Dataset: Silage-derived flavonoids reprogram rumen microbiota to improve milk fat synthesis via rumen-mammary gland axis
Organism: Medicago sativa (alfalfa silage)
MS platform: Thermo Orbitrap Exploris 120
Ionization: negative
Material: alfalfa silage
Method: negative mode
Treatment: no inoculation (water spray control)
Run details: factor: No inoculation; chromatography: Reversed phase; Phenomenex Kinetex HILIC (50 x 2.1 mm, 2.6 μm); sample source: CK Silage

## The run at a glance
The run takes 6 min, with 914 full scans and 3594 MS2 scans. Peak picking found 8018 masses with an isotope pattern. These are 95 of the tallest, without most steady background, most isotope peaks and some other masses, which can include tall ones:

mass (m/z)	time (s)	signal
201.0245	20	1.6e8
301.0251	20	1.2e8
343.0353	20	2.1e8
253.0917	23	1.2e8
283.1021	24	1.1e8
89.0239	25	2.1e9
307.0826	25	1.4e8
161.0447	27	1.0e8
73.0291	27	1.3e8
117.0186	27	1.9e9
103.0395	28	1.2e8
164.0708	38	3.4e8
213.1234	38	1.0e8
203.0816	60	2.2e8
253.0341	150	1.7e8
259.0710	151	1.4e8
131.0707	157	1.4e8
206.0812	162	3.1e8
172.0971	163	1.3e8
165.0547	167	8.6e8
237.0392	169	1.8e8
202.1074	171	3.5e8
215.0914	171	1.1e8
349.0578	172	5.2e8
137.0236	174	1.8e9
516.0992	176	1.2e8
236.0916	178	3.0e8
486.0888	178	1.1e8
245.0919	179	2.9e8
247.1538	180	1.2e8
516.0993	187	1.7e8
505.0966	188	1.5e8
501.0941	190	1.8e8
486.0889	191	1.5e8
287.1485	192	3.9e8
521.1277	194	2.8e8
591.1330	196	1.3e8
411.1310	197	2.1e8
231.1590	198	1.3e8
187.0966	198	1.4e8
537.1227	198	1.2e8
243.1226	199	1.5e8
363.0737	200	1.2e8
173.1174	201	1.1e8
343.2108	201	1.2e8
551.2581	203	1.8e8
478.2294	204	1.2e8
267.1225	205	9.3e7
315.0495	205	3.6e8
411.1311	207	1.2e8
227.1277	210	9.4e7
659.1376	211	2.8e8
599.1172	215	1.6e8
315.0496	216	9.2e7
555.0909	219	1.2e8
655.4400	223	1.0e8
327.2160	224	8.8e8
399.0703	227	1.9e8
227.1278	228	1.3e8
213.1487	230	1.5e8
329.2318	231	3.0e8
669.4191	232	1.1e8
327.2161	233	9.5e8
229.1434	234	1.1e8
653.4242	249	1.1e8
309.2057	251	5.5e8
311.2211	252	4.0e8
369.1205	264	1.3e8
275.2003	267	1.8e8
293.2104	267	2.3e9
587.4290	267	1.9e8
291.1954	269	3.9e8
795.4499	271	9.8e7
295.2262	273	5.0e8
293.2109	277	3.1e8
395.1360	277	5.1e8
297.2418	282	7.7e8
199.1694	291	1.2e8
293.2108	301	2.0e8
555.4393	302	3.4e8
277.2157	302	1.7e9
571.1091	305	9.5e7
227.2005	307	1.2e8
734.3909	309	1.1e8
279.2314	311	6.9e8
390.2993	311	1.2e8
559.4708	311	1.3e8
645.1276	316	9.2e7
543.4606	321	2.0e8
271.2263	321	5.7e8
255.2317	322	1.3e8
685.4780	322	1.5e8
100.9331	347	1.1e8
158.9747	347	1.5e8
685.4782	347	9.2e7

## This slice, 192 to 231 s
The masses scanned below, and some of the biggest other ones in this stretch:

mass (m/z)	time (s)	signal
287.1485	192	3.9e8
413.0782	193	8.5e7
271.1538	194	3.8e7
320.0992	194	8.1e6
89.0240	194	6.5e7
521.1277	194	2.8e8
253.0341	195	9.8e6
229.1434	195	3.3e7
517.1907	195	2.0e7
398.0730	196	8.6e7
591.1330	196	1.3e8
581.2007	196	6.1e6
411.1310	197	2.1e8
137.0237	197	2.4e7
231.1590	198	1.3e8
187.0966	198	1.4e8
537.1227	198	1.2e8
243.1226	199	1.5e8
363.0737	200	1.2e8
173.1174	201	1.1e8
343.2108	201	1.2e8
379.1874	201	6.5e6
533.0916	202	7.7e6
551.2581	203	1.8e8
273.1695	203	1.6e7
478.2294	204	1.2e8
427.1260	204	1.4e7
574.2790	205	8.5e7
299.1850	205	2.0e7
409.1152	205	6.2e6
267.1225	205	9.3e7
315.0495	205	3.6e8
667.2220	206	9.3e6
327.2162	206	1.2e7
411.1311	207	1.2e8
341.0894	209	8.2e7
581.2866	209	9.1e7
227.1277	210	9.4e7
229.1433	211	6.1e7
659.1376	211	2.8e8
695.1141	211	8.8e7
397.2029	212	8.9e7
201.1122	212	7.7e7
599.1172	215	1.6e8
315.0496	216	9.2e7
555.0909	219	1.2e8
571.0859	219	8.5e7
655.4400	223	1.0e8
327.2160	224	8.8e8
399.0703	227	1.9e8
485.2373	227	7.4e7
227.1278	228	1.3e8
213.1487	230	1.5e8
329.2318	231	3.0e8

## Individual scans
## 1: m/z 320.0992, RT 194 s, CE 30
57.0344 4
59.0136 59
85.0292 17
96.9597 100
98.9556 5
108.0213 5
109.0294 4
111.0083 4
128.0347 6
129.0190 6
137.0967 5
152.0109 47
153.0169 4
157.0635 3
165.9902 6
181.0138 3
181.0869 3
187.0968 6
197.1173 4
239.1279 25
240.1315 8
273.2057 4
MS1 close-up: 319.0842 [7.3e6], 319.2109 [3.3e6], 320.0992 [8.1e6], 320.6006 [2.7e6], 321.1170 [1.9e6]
Fragments with one fitting formula: 137.0967 C9H13O-, 129.0190 C5H5O4-, 128.0347 C5H6NO3-, 85.0292 C4H5O2-, 59.0136 C2H3O2-. No formula scored well. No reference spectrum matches.

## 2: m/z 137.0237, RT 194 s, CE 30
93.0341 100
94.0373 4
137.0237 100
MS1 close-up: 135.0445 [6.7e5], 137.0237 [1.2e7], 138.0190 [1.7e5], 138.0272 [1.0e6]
Ion C7H5O3-, likely [M-H]- of C7H6O3; structure open.
Assigned peaks: 137.0237 C7H5O3- precursor | 93.0341 C6H5O- (loss of CO2)
Possible structures for C7H6O3 [M-H]- (probability): 0.26 Salicylic acid, O=C(O)c1ccccc1O | 0.18 4-Hydroxybenzoic acid, O=C(O)c1ccc(O)cc1 | 0.05 O=C(O)C1=CC(=CO)C=C1 | 0.51 not listed

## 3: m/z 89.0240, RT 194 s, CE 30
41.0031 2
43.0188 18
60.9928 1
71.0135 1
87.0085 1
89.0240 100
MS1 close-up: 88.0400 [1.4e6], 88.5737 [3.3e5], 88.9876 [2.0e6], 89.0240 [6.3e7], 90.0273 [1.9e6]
The ion is C3H5O3-.
Assigned peaks: 89.0240 C3H5O3- precursor | 71.0135 C3H3O2- (loss of H2O) | 60.9928 CHO3- (loss of C2H4) | 43.0188 C2H3O- (loss of CH2O2) | 41.0031 C2HO- (loss of CH4O2)

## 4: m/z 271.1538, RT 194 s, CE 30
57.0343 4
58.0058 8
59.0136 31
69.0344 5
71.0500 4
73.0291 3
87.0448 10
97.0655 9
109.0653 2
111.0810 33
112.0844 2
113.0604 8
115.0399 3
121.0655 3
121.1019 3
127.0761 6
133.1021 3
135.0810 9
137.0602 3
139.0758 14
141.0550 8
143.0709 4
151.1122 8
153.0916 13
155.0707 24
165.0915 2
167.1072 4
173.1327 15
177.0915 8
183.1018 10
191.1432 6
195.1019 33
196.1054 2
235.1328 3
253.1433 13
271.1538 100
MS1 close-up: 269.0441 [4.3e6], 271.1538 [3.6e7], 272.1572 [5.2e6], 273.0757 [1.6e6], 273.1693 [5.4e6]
The ion is C14H23O5-.
Assigned peaks: 271.1538 C14H23O5- precursor | 253.1433 C14H21O4- (loss of H2O) | 235.1328 C14H19O3- (loss of 2 H2O) | 195.1019 C11H15O3- (loss of C3H8O2) | 191.1432 C13H19O- (loss of CH4O4) | 183.1018 C10H15O3- (loss of C4H8O2) | 177.0915 C11H13O2- | 173.1327 C13H17- | 167.1072 C10H15O2- | 165.0915 C10H13O2- | 155.0707 C8H11O3- | 153.0916 C9H13O2- | 151.1122 C10H15O- | 143.0709 C7H11O3- | 141.0550 C7H9O3- | 139.0758 C8H11O2- | 137.0602 C8H9O2- | 135.0810 C9H11O- | 133.1021 C10H13- | 127.0761 C7H11O2- | 121.1019 C9H13- | 121.0655 C8H9O- | 115.0399 C5H7O3- | 113.0604 C6H9O2- | 111.0810 C7H11O- | 109.0653 C7H9O- | 97.0655 C6H9O- | 87.0448 C4H7O2- | 73.0291 C3H5O2- | 71.0500 C4H7O- | 69.0344 C4H5O- | 59.0136 C2H3O2- | 57.0343 C3H5O-

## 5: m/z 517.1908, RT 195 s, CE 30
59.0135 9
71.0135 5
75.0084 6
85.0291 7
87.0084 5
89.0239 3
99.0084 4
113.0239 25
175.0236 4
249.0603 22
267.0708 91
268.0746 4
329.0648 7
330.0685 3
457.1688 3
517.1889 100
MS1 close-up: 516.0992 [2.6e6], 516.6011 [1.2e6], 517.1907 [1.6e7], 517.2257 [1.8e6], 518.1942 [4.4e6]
The ion is C23H33O13-.
Assigned peaks: 517.1889 C23H33O13- precursor | 267.0708 C9H15O9- | 249.0603 C9H13O8- | 175.0236 C6H7O6- | 113.0239 C5H5O3- | 99.0084 C4H3O3- | 87.0084 C3H3O3- | 85.0291 C4H5O2- | 75.0084 C2H3O3- | 71.0135 C3H3O2- | 59.0135 C2H3O2-

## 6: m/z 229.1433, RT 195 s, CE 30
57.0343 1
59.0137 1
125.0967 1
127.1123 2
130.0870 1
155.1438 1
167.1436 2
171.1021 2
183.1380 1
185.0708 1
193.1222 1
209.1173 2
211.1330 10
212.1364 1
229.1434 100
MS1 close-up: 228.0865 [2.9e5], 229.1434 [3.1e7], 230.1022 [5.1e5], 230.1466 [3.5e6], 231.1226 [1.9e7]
The ion is C12H21O4-.
Assigned peaks: 229.1434 C12H21O4- precursor | 211.1330 C12H19O3- (loss of H2O) | 193.1222 C12H17O2- (loss of 2 H2O) | 183.1380 C11H19O2- (loss of CH2O2) | 171.1021 C9H15O3- (loss of C3H6O) | 167.1436 C11H19O- (loss of CH2O3) | 155.1438 C10H19O- (loss of C2H2O3) | 127.1123 C8H15O- | 125.0967 C8H13O- | 59.0137 C2H3O2- | 57.0343 C3H5O-

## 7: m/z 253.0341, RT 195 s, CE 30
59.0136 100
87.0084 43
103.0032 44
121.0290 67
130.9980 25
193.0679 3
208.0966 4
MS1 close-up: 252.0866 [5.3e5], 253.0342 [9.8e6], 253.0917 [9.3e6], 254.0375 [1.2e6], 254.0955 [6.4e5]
The ion is C11H9O7-. Likely class: Benzene and substituted derivatives.
Assigned peaks: 130.9980 C4H3O5- | 121.0290 C7H5O2- | 103.0032 C3H3O4- | 87.0084 C3H3O3- | 59.0136 C2H3O2-

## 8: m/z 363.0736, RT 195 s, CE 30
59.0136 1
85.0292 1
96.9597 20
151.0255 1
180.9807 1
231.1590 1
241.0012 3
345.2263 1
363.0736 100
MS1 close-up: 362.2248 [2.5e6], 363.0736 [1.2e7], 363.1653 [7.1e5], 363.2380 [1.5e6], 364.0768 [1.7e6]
Ion C14H19O9S-, likely [M-H]- of C14H20O9S; structure open.
Assigned peaks: 363.0736 C14H19O9S- precursor | 241.0012 C6H9O8S- | 180.9807 C4H5O6S- | 96.9597 HO4S-
Possible structures for C14H20O9S [M-H]- (probability): 0.07 CC(OC1OC(COS(=O)(=O)O)C(O)C(O)C1O)c1ccccc1 (in silico) | 0.04 O=S(=O)(O)OCC1OC(OCCc2ccccc2)C(O)C(O)C1O (in silico) | 0.03 CC(OC1OC(CO)C(OS(=O)(=O)O)C(O)C1O)c1ccccc1 (in silico) | 0.86 not listed

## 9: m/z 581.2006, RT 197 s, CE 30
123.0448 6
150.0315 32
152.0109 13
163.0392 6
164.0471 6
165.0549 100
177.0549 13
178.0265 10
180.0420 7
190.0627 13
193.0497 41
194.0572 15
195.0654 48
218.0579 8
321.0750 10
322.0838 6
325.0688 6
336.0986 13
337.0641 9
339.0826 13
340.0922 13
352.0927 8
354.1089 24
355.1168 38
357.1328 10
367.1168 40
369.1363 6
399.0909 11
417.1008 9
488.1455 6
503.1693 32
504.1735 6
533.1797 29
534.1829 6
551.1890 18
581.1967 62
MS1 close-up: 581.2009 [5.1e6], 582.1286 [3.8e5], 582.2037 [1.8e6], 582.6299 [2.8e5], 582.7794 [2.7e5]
Candidate ion formulas, none certain: C31H33O11-, score 0.90. Top candidate: [M-H]- of C31H34O11. If C31H33O11-: peaks explained: 551.1890 C30H31O10-, 533.1797 C30H29O9-, 503.1693 C29H27O8-, 399.0909 C17H19O11-, 367.1168 C21H19O6-, 357.1328 C20H21O6-, 355.1168 C20H19O6-, 321.0750 C19H13O5-, 195.0654 C10H11O4-, 193.0497 C10H9O4-, 177.0549 C10H9O3-, 165.0549 C9H9O3-, 163.0392 C9H7O3-, 123.0448 C7H7O2-. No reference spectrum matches.

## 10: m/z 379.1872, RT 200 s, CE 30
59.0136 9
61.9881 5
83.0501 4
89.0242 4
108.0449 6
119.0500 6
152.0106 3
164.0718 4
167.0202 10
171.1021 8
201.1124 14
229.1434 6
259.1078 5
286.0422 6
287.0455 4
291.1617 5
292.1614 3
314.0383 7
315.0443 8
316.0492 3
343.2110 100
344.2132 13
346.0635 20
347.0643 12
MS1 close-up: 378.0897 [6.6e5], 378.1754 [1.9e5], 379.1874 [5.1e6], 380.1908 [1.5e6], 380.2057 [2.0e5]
Ion C18H32ClO6-, likely [M+Cl]- of C18H32O6; structure open. This ion alone may not settle the call.
Assigned peaks: 343.2110 C18H31O6- (loss of HCl) | 229.1434 C12H21O4- | 201.1124 C10H17O4- | 171.1021 C9H15O3- | 119.0500 C8H7O- | 59.0136 C2H3O2-

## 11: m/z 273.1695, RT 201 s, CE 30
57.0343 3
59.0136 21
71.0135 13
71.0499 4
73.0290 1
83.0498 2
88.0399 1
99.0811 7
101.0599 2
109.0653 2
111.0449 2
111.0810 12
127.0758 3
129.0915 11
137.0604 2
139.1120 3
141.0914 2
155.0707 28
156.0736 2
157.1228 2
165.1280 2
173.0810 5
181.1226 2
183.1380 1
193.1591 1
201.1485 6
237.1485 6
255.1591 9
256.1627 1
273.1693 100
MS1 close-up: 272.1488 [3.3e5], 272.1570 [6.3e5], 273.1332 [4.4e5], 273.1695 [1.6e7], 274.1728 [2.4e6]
A weak lead: FA 14:1;O3, C14H26O5, [M-H]-.
Assigned peaks: 273.1693 C14H25O5- precursor | 255.1591 C14H23O4- (loss of H2O) | 237.1485 C14H21O3- (loss of 2 H2O) | 201.1485 C11H21O3- (loss of C3H4O2) | 193.1591 C13H21O- (loss of CH4O4) | 181.1226 C11H17O2- (loss of C3H8O3) | 173.0810 C8H13O4- | 165.1280 C11H17O- | 157.1228 C9H17O2- | 155.0707 C8H11O3- | 141.0914 C8H13O2- | 139.1120 C9H15O- | 137.0604 C8H9O2- | 129.0915 C7H13O2- | 127.0758 C7H11O2- | 111.0810 C7H11O- | 111.0449 C6H7O2- | 109.0653 C7H9O- | 101.0599 C5H9O2- | 99.0811 C6H11O- | 83.0498 C5H7O- | 73.0290 C3H5O2- | 71.0499 C4H7O- | 71.0135 C3H3O2- | 59.0136 C2H3O2- | 57.0343 C3H5O-

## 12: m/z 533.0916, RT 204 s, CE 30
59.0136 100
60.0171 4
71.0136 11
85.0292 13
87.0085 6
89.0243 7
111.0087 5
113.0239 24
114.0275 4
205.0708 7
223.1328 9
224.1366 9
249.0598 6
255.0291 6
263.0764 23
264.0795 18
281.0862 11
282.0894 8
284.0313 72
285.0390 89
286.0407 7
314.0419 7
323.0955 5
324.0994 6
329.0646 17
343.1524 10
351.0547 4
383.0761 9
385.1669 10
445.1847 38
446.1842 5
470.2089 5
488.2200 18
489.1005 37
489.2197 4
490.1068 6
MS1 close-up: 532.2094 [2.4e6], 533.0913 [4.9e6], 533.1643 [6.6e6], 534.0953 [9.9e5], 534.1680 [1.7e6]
[M-H]- of C24H22O14; a weak lead is UNII-Y21Y84KXUM, O=C(O)CC(=O)OCC1OC(Oc2c(-c3ccc(O)cc3)oc3cc(O)cc(O)c3c2=O)C(O)C(O)C1O or something close to it. The spectrum may be mixed.
Assigned peaks: 489.1005 C23H21O12- (loss of CO2) | 383.0761 C20H15O8- | 351.0547 C12H15O12- | 329.0646 C17H13O7- | 285.0390 C15H9O6- | 284.0313 C15H8O6-• | 249.0598 C9H13O8- | 205.0708 C8H13O6- | 113.0239 C5H5O3- | 111.0087 C5H3O3- | 89.0243 C3H5O3- | 87.0085 C3H3O3- | 85.0292 C4H5O2- | 71.0136 C3H3O2- | 59.0136 C2H3O2-

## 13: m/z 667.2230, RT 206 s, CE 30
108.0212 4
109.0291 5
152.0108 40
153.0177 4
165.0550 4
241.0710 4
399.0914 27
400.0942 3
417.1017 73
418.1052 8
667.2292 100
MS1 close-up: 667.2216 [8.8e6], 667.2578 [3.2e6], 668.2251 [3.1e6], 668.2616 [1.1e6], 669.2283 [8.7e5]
Fragments with one fitting formula: 109.0291 C6H5O2-. Candidate ion formulas, none certain: C32H35N4O12-, score 0.19. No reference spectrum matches.

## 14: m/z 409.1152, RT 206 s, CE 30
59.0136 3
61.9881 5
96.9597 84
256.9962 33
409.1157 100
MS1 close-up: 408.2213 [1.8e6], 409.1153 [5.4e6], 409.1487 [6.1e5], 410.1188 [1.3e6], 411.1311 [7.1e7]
Ion C16H25O10S-, likely [M-H]- of C16H26O10S; structure open.
Assigned peaks: 409.1157 C16H25O10S- precursor | 256.9962 C6H9O9S- | 96.9597 HO4S-

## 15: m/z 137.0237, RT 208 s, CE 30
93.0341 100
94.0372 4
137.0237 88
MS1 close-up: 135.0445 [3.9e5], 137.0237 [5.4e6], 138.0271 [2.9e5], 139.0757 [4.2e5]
[M-H]- of C7H6O3; best candidate, uncertain: Salicylic acid, O=C(O)c1ccccc1O.
Assigned peaks: 137.0237 C7H5O3- precursor | 93.0341 C6H5O- (loss of CO2)
Possible structures for C7H6O3 [M-H]- (probability): 0.52 Salicylic acid, O=C(O)c1ccccc1O | 0.18 4-Hydroxybenzoic acid, O=C(O)c1ccc(O)cc1 | 0.05 O=C(O)C1=CC(=CO)C=C1 | 0.25 not listed

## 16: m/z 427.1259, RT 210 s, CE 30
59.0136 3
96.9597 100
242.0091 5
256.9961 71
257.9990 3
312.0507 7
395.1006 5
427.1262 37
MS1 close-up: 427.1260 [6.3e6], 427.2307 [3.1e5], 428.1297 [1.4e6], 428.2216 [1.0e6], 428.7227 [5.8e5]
Ion formula probably C16H27O11S-.
Assigned peaks: 427.1262 C16H27O11S- precursor | 395.1006 C15H23O10S- (loss of CH4O) | 256.9961 C6H9O9S- | 96.9597 HO4S-

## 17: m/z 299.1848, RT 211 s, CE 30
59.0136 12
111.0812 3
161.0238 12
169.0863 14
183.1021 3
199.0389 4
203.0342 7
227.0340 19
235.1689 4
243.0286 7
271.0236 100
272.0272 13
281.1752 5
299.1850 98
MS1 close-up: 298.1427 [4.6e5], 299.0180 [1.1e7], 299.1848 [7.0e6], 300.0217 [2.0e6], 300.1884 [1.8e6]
The ion is C16H27O5-. A better scan would help confirm this. The spectrum may be mixed.

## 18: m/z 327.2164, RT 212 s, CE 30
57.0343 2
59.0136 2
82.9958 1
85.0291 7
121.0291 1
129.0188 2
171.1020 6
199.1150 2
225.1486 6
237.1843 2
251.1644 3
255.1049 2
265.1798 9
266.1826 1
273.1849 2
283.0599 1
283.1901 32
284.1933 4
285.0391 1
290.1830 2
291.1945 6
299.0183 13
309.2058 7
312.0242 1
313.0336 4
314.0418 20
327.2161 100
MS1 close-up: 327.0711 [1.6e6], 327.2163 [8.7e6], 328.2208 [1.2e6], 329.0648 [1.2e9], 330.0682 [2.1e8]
Likely 13-F1t-PhytoP, CCCCCC(O)C=CC1C(O)CC(O)C1CCCCC(=O)O or a close isomer (C18H32O5, [M-H]-). Likely class: Fatty Acyls.
Assigned peaks: 327.2161 C18H31O5- precursor | 309.2058 C18H29O4- (loss of H2O) | 291.1945 C18H27O3- (loss of 2 H2O) | 283.1901 C16H27O4- (loss of C2H4O) | 273.1849 C18H25O2- (loss of 3 H2O) | 265.1798 C16H25O3- (loss of C2H6O2) | 251.1644 C15H23O3- (loss of C3H8O2) | 237.1843 C15H25O2- (loss of C3H6O3) | 225.1486 C13H21O3- | 171.1020 C9H15O3- | 129.0188 C5H5O4- | 85.0291 C4H5O2- | 59.0136 C2H3O2- | 57.0343 C3H5O-

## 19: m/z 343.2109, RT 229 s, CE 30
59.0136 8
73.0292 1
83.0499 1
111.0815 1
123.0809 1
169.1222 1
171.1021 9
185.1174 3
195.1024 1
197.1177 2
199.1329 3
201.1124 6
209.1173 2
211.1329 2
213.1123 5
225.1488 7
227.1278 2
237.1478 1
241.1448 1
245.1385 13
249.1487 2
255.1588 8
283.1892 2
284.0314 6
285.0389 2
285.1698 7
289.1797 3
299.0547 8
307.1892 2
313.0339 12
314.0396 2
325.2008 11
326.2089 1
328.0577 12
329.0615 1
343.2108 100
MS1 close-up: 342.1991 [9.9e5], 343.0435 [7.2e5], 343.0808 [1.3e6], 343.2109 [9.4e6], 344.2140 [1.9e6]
This mass peaks at the same time as that of scan 10, and the two masses fit one molecule, C18H32O6, as [M+Cl]- there and [M-H]- here. The ion is then C18H31O6-.
Assigned peaks: 343.2108 C18H31O6- precursor | 326.2089 C18H30O5-• | 325.2008 C18H29O5- (loss of H2O) | 307.1892 C18H27O4- (loss of 2 H2O) | 289.1797 C18H25O3- (loss of 3 H2O) | 285.1698 C15H25O5- (loss of C3H6O) | 255.1588 C14H23O4- (loss of C4H8O2) | 249.1487 C15H21O3- | 245.1385 C12H21O5- (loss of C6H10O) | 237.1478 C14H21O3- | 227.1278 C12H19O4- | 225.1488 C13H21O3- | 213.1123 C11H17O4- | 211.1329 C12H19O3- | 209.1173 C12H17O3- | 201.1124 C10H17O4- | 199.1329 C11H19O3- | 197.1177 C11H17O3- | 195.1024 C11H15O3- | 185.1174 C10H17O3- | 171.1021 C9H15O3- | 169.1222 C10H17O2- | 123.0809 C8H11O- | 111.0815 C7H11O- | 83.0499 C5H7O- | 73.0292 C3H5O2- | 59.0136 C2H3O2-

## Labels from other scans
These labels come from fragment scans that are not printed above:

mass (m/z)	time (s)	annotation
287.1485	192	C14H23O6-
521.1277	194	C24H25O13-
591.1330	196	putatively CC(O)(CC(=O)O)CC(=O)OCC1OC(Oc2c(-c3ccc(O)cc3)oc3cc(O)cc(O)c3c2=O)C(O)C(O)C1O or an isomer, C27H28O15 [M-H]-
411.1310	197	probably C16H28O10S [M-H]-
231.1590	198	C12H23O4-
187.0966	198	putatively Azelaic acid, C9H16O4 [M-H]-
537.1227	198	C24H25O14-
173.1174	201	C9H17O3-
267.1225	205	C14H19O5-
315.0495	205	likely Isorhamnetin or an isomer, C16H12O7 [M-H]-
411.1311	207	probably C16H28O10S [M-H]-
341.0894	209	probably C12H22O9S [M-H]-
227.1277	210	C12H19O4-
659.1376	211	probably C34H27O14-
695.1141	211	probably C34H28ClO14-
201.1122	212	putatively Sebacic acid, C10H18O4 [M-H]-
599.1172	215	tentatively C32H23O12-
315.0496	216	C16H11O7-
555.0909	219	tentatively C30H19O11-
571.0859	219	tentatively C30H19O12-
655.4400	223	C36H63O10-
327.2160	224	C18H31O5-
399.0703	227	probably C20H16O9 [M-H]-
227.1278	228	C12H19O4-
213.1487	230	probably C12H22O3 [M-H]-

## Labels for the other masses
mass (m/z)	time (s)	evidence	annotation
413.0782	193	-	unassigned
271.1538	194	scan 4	C14H23O5-
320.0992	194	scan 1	unassigned
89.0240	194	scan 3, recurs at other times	C3H5O3- (perhaps background, or a peak's tail)
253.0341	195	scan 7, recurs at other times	C11H9O7- (perhaps background, or a peak's tail)
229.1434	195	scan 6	C12H21O4-
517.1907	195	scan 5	C23H33O13-
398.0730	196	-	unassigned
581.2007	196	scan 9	unassigned
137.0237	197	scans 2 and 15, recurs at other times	tentatively Salicylic acid, C7H6O3 [M-H]- (perhaps background, or a peak's tail)
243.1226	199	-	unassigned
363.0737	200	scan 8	probably C14H20O9S [M-H]-
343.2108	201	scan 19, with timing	probably [M-H]- of the molecule that gives 379.1874 (C18H32O6)
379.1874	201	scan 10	probably C18H32O6 [M+Cl]-
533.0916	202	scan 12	tentatively UNII-Y21Y84KXUM or an isomer, C24H22O14 [M-H]- (the spectrum may be mixed)
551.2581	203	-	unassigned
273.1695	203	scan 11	tentatively FA 14:1;O3, C14H26O5 [M-H]-
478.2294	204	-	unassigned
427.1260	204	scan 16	tentatively C16H27O11S-
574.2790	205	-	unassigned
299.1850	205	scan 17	probably C16H27O5- (the spectrum may be mixed)
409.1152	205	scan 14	probably C16H26O10S [M-H]-
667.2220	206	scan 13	unassigned
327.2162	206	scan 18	likely 13-F1t-PhytoP or an isomer, C18H32O5 [M-H]-
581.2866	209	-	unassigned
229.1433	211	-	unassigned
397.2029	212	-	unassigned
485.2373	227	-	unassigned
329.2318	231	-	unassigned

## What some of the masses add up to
- At 201 s, 2 masses probably come from one molecule, C18H32O6: 379.1874 [M+Cl]- and 343.2108 [M-H]-.